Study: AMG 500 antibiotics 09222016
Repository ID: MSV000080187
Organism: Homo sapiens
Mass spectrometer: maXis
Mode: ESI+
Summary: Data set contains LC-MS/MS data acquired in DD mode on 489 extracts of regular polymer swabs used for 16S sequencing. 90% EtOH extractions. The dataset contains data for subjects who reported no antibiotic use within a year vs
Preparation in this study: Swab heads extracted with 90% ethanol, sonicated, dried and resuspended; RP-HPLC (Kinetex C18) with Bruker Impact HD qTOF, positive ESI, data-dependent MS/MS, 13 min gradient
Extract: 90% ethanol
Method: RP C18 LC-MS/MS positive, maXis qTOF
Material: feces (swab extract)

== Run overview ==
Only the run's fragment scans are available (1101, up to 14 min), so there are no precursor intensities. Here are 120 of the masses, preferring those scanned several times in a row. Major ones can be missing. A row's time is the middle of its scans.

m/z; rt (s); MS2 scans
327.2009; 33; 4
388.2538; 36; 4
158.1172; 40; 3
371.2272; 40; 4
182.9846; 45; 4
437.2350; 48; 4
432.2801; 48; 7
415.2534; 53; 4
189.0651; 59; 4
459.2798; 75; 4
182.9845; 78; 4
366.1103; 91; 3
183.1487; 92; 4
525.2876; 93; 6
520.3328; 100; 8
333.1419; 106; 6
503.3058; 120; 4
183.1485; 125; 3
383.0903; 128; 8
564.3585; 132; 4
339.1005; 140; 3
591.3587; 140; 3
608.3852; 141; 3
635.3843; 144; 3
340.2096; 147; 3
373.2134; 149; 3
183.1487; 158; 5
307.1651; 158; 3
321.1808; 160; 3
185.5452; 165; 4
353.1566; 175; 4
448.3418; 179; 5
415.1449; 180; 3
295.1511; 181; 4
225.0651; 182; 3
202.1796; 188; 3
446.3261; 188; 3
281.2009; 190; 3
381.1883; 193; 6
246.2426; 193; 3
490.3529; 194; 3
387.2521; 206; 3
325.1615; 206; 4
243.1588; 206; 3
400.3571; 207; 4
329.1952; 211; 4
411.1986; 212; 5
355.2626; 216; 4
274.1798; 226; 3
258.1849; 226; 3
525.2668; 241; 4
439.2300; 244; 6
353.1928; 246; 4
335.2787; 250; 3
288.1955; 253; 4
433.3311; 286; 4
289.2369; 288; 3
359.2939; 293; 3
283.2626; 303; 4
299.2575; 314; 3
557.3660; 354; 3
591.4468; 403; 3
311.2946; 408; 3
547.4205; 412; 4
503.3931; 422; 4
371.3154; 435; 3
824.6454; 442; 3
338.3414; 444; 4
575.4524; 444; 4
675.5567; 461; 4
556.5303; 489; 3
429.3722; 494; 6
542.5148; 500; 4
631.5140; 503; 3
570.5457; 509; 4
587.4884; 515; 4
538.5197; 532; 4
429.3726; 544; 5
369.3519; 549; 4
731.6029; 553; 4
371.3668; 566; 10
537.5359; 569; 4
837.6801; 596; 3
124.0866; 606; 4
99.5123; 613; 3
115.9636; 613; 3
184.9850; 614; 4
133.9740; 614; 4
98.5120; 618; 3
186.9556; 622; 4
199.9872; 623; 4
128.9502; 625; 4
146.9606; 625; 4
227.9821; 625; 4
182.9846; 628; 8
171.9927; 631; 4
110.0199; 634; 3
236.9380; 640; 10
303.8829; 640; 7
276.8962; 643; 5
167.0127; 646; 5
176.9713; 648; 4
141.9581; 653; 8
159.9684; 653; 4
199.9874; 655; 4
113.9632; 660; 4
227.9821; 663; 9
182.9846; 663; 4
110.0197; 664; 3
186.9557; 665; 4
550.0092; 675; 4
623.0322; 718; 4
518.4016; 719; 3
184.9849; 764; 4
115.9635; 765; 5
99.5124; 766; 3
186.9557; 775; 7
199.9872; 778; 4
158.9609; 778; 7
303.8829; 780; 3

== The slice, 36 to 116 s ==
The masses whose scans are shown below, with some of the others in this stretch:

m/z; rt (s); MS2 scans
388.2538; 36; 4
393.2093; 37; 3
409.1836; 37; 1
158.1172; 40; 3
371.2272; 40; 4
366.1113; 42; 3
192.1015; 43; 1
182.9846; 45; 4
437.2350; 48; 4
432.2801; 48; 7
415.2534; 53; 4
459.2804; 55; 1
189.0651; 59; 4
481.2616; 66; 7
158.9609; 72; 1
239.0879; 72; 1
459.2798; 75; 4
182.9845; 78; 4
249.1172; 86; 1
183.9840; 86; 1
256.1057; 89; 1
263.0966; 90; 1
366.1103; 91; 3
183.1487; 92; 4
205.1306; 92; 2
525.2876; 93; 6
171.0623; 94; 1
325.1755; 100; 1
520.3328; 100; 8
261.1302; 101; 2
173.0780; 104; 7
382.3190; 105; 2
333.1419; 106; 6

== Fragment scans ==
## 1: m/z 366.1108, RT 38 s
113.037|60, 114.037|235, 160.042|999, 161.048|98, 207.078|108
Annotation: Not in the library, but it fragments like Phenethicillin (CC(Oc1ccccc1)C(=O)NC1C(=O)N2C1SC(C)(C)C2C(=O)O) offset by +0.9952 = +N -CH. Ion C16H20N3O5S+, neutral C16H19N3O5S. The scaffold is a hypothesis.
Peak formulas, by exact mass: 114.037: C5H8NS+ | 160.042: C6H10NO2S+

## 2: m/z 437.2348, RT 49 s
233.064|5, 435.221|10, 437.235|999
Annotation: Ion formula probably C18H38NaO10+. A better scan would help confirm this.

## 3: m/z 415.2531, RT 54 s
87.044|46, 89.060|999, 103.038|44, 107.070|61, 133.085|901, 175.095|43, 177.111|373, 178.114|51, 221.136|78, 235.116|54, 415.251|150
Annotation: [M+H]+ of Nonaethylene glycol (C18H38O10); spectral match. OCCOCCOCCOCCOCCOCCOCCOCCOCCO. Class: Organooxygen compounds.
Peak formulas, by exact mass: 87.044: C4H7O2+ | 89.060: C4H9O2+ | 107.070: C4H11O3+ | 133.085: C6H13O3+ | 175.095: C8H15O4+ | 177.111: C8H17O4+ | 221.136: C10H21O5+ | 415.251: precursor

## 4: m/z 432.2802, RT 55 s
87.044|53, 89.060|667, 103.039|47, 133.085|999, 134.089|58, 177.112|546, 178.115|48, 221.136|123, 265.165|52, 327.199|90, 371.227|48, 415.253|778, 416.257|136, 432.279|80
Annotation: Elutes with scan 3, and together they fit one molecule, C18H38O10, as [M+H]+ there and [M+NH4]+ here. Likely Nonaethylene glycol, OCCOCCOCCOCCOCCOCCOCCOCCOCCO (C18H38O10, [M+NH4]+). Class: Organooxygen compounds.
Peak formulas, by exact mass: 87.044: C4H7O2+ | 89.060: C4H9O2+ | 103.039: C4H7O3+ | 133.085: C6H13O3+ | 177.112: C8H17O4+ | 327.199: C14H31O8+ | 371.227: C16H35O9+ (loss of C2H7NO) | 415.253: C18H39O10+ (loss of NH3) | 432.279: precursor
Ranked candidates for C18H38O10 [M+NH4]+: Nonaethylene glycol, OCCOCCOCCOCCOCCOCCOCCOCCOCCO, p=0.86 | not listed, p=0.14

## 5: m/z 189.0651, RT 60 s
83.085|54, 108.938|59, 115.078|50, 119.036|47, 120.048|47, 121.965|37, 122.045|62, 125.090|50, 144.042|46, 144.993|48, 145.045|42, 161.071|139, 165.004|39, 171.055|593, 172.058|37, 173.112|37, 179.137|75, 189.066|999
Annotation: C10H9N2O2+; most likely C10H8N2O2 as [M+H]+. No structure assigned.
Peak formulas, by exact mass: 161.071: C9H9N2O+ (loss of CO) | 171.055: C10H7N2O+ (loss of H2O) | 189.066: precursor
Ranked candidates for C10H8N2O2 [M+H]+: 6-(6-oxo-1H-pyridin-2-yl)-1H-pyridin-2-one, O=c1cccc(-c2cccc(=O)[nH]2)[nH]1, p=0.16 | 2-(4-oxo-1H-pyridin-3-yl)-1H-pyridin-4-one, O=c1cc[nH]c(-c2c[nH]ccc2=O)c1, p=0.08 | 2-(4-oxo-1H-pyridin-2-yl)-1H-pyridin-4-one, O=c1cc[nH]c(-c2cc(=O)cc[nH]2)c1, p=0.04 | not listed, p=0.72

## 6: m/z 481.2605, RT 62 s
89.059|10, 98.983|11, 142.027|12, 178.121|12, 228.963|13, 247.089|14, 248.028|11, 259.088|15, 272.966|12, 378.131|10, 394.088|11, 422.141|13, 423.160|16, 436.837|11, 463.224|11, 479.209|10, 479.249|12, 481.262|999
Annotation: Ion formula probably C20H42NaO11+. This ion alone may not settle the call.

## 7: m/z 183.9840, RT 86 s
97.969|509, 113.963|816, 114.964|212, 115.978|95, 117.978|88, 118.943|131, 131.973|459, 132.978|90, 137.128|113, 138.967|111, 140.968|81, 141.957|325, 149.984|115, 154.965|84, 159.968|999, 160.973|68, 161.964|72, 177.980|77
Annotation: Likely inorganic or metal-containing ion.

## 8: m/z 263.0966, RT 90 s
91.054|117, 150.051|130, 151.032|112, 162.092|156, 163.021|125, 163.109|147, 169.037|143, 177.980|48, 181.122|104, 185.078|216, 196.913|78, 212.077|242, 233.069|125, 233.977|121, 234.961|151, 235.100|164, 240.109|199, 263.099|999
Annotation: Neutral losses: CO to 235.100.

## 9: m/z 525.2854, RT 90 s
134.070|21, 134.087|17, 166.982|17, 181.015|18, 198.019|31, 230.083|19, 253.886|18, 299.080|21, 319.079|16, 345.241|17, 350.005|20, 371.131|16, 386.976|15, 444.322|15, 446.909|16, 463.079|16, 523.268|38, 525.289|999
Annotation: Ion formula probably C22H46NaO12+. This ion alone may not settle the call.

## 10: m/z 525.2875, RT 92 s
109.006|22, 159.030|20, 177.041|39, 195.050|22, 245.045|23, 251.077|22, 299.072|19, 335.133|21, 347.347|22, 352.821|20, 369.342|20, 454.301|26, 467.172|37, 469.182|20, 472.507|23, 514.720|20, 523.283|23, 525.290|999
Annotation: Composition C22H46NaO12+; not identified further. This ion alone may not settle the call.

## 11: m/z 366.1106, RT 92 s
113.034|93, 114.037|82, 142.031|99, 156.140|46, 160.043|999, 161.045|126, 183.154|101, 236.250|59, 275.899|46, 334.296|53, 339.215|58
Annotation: C16H20N3O5S+; most likely C16H19N3O5S as [M+H]+. No structure assigned.
Peak formulas, by exact mass: 113.034: C4H5N2O2+ | 114.037: C5H8NS+ | 142.031: C6H8NOS+ | 160.043: C6H10NO2S+

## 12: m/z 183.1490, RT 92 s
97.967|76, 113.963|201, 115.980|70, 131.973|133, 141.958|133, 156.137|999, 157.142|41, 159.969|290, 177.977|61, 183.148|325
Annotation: C10H19N2O+; most likely C10H18N2O as [M+H]+. No structure assigned.
Peak formulas, by exact mass: 156.137: C9H18NO+ (loss of HCN) | 183.148: precursor

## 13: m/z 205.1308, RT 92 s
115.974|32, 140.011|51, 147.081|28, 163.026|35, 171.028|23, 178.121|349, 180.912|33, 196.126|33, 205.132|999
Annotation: Elutes with scan 12, and together they fit one molecule, C10H18N2O, as [M+H]+ there and [M+Na]+ here. The ion is then C10H18N2NaO+.

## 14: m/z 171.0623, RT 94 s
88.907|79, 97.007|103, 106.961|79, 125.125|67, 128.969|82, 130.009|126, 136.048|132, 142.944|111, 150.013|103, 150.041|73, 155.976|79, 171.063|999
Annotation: Ion formula probably C6H12NaO4+. This ion alone may not settle the call.

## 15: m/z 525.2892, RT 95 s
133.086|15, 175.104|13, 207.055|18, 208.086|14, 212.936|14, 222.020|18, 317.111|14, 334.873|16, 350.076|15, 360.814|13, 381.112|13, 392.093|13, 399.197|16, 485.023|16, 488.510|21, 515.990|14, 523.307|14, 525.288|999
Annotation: Composition C22H46NaO12+; not identified further. This ion alone may not settle the call.

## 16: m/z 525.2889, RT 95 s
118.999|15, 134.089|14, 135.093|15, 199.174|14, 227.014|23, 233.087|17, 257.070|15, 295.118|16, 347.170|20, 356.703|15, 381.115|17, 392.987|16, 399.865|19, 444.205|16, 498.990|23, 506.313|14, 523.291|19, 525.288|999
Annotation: Composition C22H46NaO12+; not identified further. This ion alone may not settle the call.

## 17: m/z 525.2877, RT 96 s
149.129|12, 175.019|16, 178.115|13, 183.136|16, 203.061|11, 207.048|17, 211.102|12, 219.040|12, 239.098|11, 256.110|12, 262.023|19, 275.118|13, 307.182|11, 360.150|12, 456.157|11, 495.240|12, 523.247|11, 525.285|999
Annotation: Composition C22H46NaO12+; not identified further. This ion alone may not settle the call.

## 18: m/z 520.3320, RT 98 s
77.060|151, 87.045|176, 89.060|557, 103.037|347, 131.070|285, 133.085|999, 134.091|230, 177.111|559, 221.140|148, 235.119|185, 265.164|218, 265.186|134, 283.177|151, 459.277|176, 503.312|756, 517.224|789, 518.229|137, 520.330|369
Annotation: Likely undecaethylene glycol, OCCOCCOCCOCCOCCOCCOCCOCCOCCOCCOCCO (C22H46O12, [M+NH4]+). Class: Organooxygen compounds.
Peak formulas, by exact mass: 77.060: C3H9O2+ | 87.045: C4H7O2+ | 89.060: C4H9O2+ | 131.070: C6H11O3+ | 133.085: C6H13O3+ | 177.111: C8H17O4+ | 221.140: C13H19NO2+• | 235.119: C13H17NO3+• | 265.164: C12H25O6+ | 283.177: C15H25NO4+• | 459.277: C20H43O11+ (loss of C2H7NO) | 520.330: precursor
Ranked candidates for C22H46O12 [M+NH4]+: undecaethylene glycol, OCCOCCOCCOCCOCCOCCOCCOCCOCCOCCOCCO, p=0.83 | CCOC(O)COCCOCCOCCOCCOCCOCCOCCOCCOCCO, p=0.08 | not listed, p=0.09

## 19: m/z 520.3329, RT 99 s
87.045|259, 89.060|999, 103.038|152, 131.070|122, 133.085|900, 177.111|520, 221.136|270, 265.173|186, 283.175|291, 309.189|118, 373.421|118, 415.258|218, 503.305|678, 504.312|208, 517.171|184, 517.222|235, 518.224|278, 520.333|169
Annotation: Likely undecaethylene glycol, OCCOCCOCCOCCOCCOCCOCCOCCOCCOCCOCCO (C22H46O12, [M+NH4]+). Class: Organooxygen compounds.
Peak formulas, by exact mass: 87.045: C4H7O2+ | 89.060: C4H9O2+ | 103.038: C4H7O3+ | 131.070: C6H11O3+ | 133.085: C6H13O3+ | 177.111: C8H17O4+ | 283.175: C12H27O7+ | 503.305: C22H47O12+ (loss of NH3) | 520.333: precursor
Ranked candidates for C22H46O12 [M+NH4]+: undecaethylene glycol, OCCOCCOCCOCCOCCOCCOCCOCCOCCOCCOCCO, p=0.83 | CCOC(O)COCCOCCOCCOCCOCCOCCOCCOCCOCCO, p=0.06 | not listed, p=0.11

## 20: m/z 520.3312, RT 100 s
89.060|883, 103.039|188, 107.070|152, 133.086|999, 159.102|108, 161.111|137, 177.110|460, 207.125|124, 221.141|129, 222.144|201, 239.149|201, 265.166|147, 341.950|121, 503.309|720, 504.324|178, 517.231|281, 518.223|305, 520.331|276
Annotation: Likely undecaethylene glycol, OCCOCCOCCOCCOCCOCCOCCOCCOCCOCCOCCO (C22H46O12, [M+NH4]+). Class: Organooxygen compounds.
Peak formulas, by exact mass: 89.060: C4H9O2+ | 103.039: C4H7O3+ | 107.070: C4H11O3+ | 133.086: C6H13O3+ | 159.102: C8H15O3+ | 207.125: C12H17NO2+• | 221.141: C13H19NO2+• | 239.149: C10H23O6+ | 265.166: C15H23NO3+• | 520.331: precursor
Ranked candidates for C22H46O12 [M+NH4]+: undecaethylene glycol, OCCOCCOCCOCCOCCOCCOCCOCCOCCOCCOCCO, p=0.83 | not listed, p=0.17

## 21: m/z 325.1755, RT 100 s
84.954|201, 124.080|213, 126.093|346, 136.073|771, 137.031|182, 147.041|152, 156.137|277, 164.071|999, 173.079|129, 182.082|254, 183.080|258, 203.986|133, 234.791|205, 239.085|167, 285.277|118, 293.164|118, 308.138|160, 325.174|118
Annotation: Ion formula probably C16H25N2O5+. This spectrum alone may not be enough to confirm it.

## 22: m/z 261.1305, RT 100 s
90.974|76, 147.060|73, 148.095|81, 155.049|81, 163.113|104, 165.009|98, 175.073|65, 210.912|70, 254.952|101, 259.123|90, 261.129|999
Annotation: Ion formula probably C10H22NaO6+. This ion alone may not settle the call.

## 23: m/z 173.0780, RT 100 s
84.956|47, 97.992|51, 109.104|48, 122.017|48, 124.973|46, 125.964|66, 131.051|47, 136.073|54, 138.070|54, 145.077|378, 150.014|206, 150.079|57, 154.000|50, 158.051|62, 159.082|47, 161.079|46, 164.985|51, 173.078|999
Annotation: Composition C6H14NaO4+; not identified further. This ion alone may not settle the call.

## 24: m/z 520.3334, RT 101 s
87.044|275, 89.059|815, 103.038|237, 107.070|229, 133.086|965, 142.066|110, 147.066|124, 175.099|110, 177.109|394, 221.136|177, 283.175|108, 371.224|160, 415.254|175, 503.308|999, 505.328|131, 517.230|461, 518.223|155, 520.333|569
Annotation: Composition C22H50NO12+; not identified further.
Peak formulas, by exact mass: 87.044: C4H7O2+ | 89.059: C4H9O2+ | 103.038: C4H7O3+ | 107.070: C4H11O3+ | 133.086: C6H13O3+ | 175.099: C11H13NO+• | 221.136: C10H21O5+ | 283.175: C12H27O7+ | 371.224: C16H35O9+ | 415.254: C18H39O10+ | 520.333: precursor

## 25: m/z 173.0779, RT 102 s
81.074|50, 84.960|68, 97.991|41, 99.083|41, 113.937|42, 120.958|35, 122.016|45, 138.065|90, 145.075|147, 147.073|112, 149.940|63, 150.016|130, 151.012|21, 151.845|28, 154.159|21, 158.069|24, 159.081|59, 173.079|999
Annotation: Ion formula probably C6H14NaO4+. This ion alone may not settle the call.

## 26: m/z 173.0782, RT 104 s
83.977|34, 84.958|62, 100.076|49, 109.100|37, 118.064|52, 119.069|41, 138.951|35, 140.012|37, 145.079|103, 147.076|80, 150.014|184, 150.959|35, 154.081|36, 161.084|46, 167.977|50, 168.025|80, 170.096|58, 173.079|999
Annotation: Composition C6H14NaO4+; not identified further. This ion alone may not settle the call.

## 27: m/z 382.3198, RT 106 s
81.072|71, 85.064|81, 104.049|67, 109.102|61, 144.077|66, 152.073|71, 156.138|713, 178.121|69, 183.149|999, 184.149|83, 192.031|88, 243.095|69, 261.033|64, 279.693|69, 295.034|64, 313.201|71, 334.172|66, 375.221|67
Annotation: Small ions: 104.049 C7H6N+.

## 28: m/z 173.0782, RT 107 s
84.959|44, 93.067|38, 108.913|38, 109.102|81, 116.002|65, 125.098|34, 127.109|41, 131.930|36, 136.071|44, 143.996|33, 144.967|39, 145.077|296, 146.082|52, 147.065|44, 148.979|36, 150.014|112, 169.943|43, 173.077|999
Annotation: Ion formula probably C6H14NaO4+. This ion alone may not settle the call.

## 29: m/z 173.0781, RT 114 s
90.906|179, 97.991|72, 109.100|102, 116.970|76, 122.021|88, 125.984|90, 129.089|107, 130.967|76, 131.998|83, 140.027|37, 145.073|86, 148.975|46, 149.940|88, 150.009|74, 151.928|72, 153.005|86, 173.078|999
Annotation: Ion formula probably C6H14NaO4+. This spectrum alone may not be enough to confirm it.

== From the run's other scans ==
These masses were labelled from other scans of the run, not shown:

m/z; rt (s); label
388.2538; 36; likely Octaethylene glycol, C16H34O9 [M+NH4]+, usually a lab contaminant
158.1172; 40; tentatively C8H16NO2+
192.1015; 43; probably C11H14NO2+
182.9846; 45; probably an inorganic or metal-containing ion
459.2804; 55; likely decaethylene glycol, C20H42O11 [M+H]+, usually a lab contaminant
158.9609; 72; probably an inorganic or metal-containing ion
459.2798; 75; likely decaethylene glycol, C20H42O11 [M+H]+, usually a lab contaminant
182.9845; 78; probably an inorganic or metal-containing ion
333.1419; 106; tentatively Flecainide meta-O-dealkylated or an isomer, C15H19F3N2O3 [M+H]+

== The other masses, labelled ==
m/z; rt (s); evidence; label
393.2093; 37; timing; probably [M+Na]+ of the molecule that gives 388.2538 (likely Octaethylene glycol), usually a lab contaminant
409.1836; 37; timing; probably [M+K]+ of the molecule that gives 388.2538 (likely Octaethylene glycol), usually a lab contaminant
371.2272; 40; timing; probably [M+H]+ of the molecule that gives 388.2538 (likely Octaethylene glycol), usually a lab contaminant
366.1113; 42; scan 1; C16H20N3O5S+
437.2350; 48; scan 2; tentatively C18H38NaO10+
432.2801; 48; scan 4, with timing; probably [M+NH4]+ of the molecule that gives 415.2534 (putatively Nonaethylene glycol), usually a lab contaminant
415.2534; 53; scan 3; putatively Nonaethylene glycol, C18H38O10 [M+H]+, usually a lab contaminant
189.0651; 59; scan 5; probably C10H8N2O2 [M+H]+
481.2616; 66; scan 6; tentatively C20H42NaO11+
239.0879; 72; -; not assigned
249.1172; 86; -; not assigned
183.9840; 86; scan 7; probably an inorganic or metal-containing ion
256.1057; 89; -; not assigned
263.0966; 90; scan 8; not assigned
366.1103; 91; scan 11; probably C16H19N3O5S [M+H]+
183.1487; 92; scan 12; probably C10H18N2O [M+H]+
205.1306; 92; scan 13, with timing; probably [M+Na]+ of the molecule that gives 183.1487 (C10H18N2O)
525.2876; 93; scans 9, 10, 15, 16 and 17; tentatively C22H46NaO12+
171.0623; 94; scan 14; tentatively C6H12NaO4+
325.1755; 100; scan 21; tentatively C16H25N2O5+
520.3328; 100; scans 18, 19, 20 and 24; likely undecaethylene glycol, C22H46O12 [M+NH4]+, usually a lab contaminant
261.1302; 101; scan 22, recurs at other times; tentatively C10H22NaO6+ (perhaps background, or a peak's tail)
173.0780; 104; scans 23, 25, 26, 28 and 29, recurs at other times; probably C6H14NaO4+ (perhaps background, or a peak's tail)
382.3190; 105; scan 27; not assigned

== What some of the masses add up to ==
- At 36 s, 4 masses probably come from one molecule, likely Octaethylene glycol (C16H34O9), usually a lab contaminant: 388.2538 [M+NH4]+, 371.2272 [M+H]+, 393.2093 [M+Na]+ and 409.1836 [M+K]+.
- At 53 s, 2 masses probably come from one molecule, putatively Nonaethylene glycol (C18H38O10), usually a lab contaminant: 415.2534 [M+H]+ and 432.2801 [M+NH4]+.
- At 92 s, 2 masses probably come from one molecule, C10H18N2O: 183.1487 [M+H]+ and 205.1306 [M+Na]+.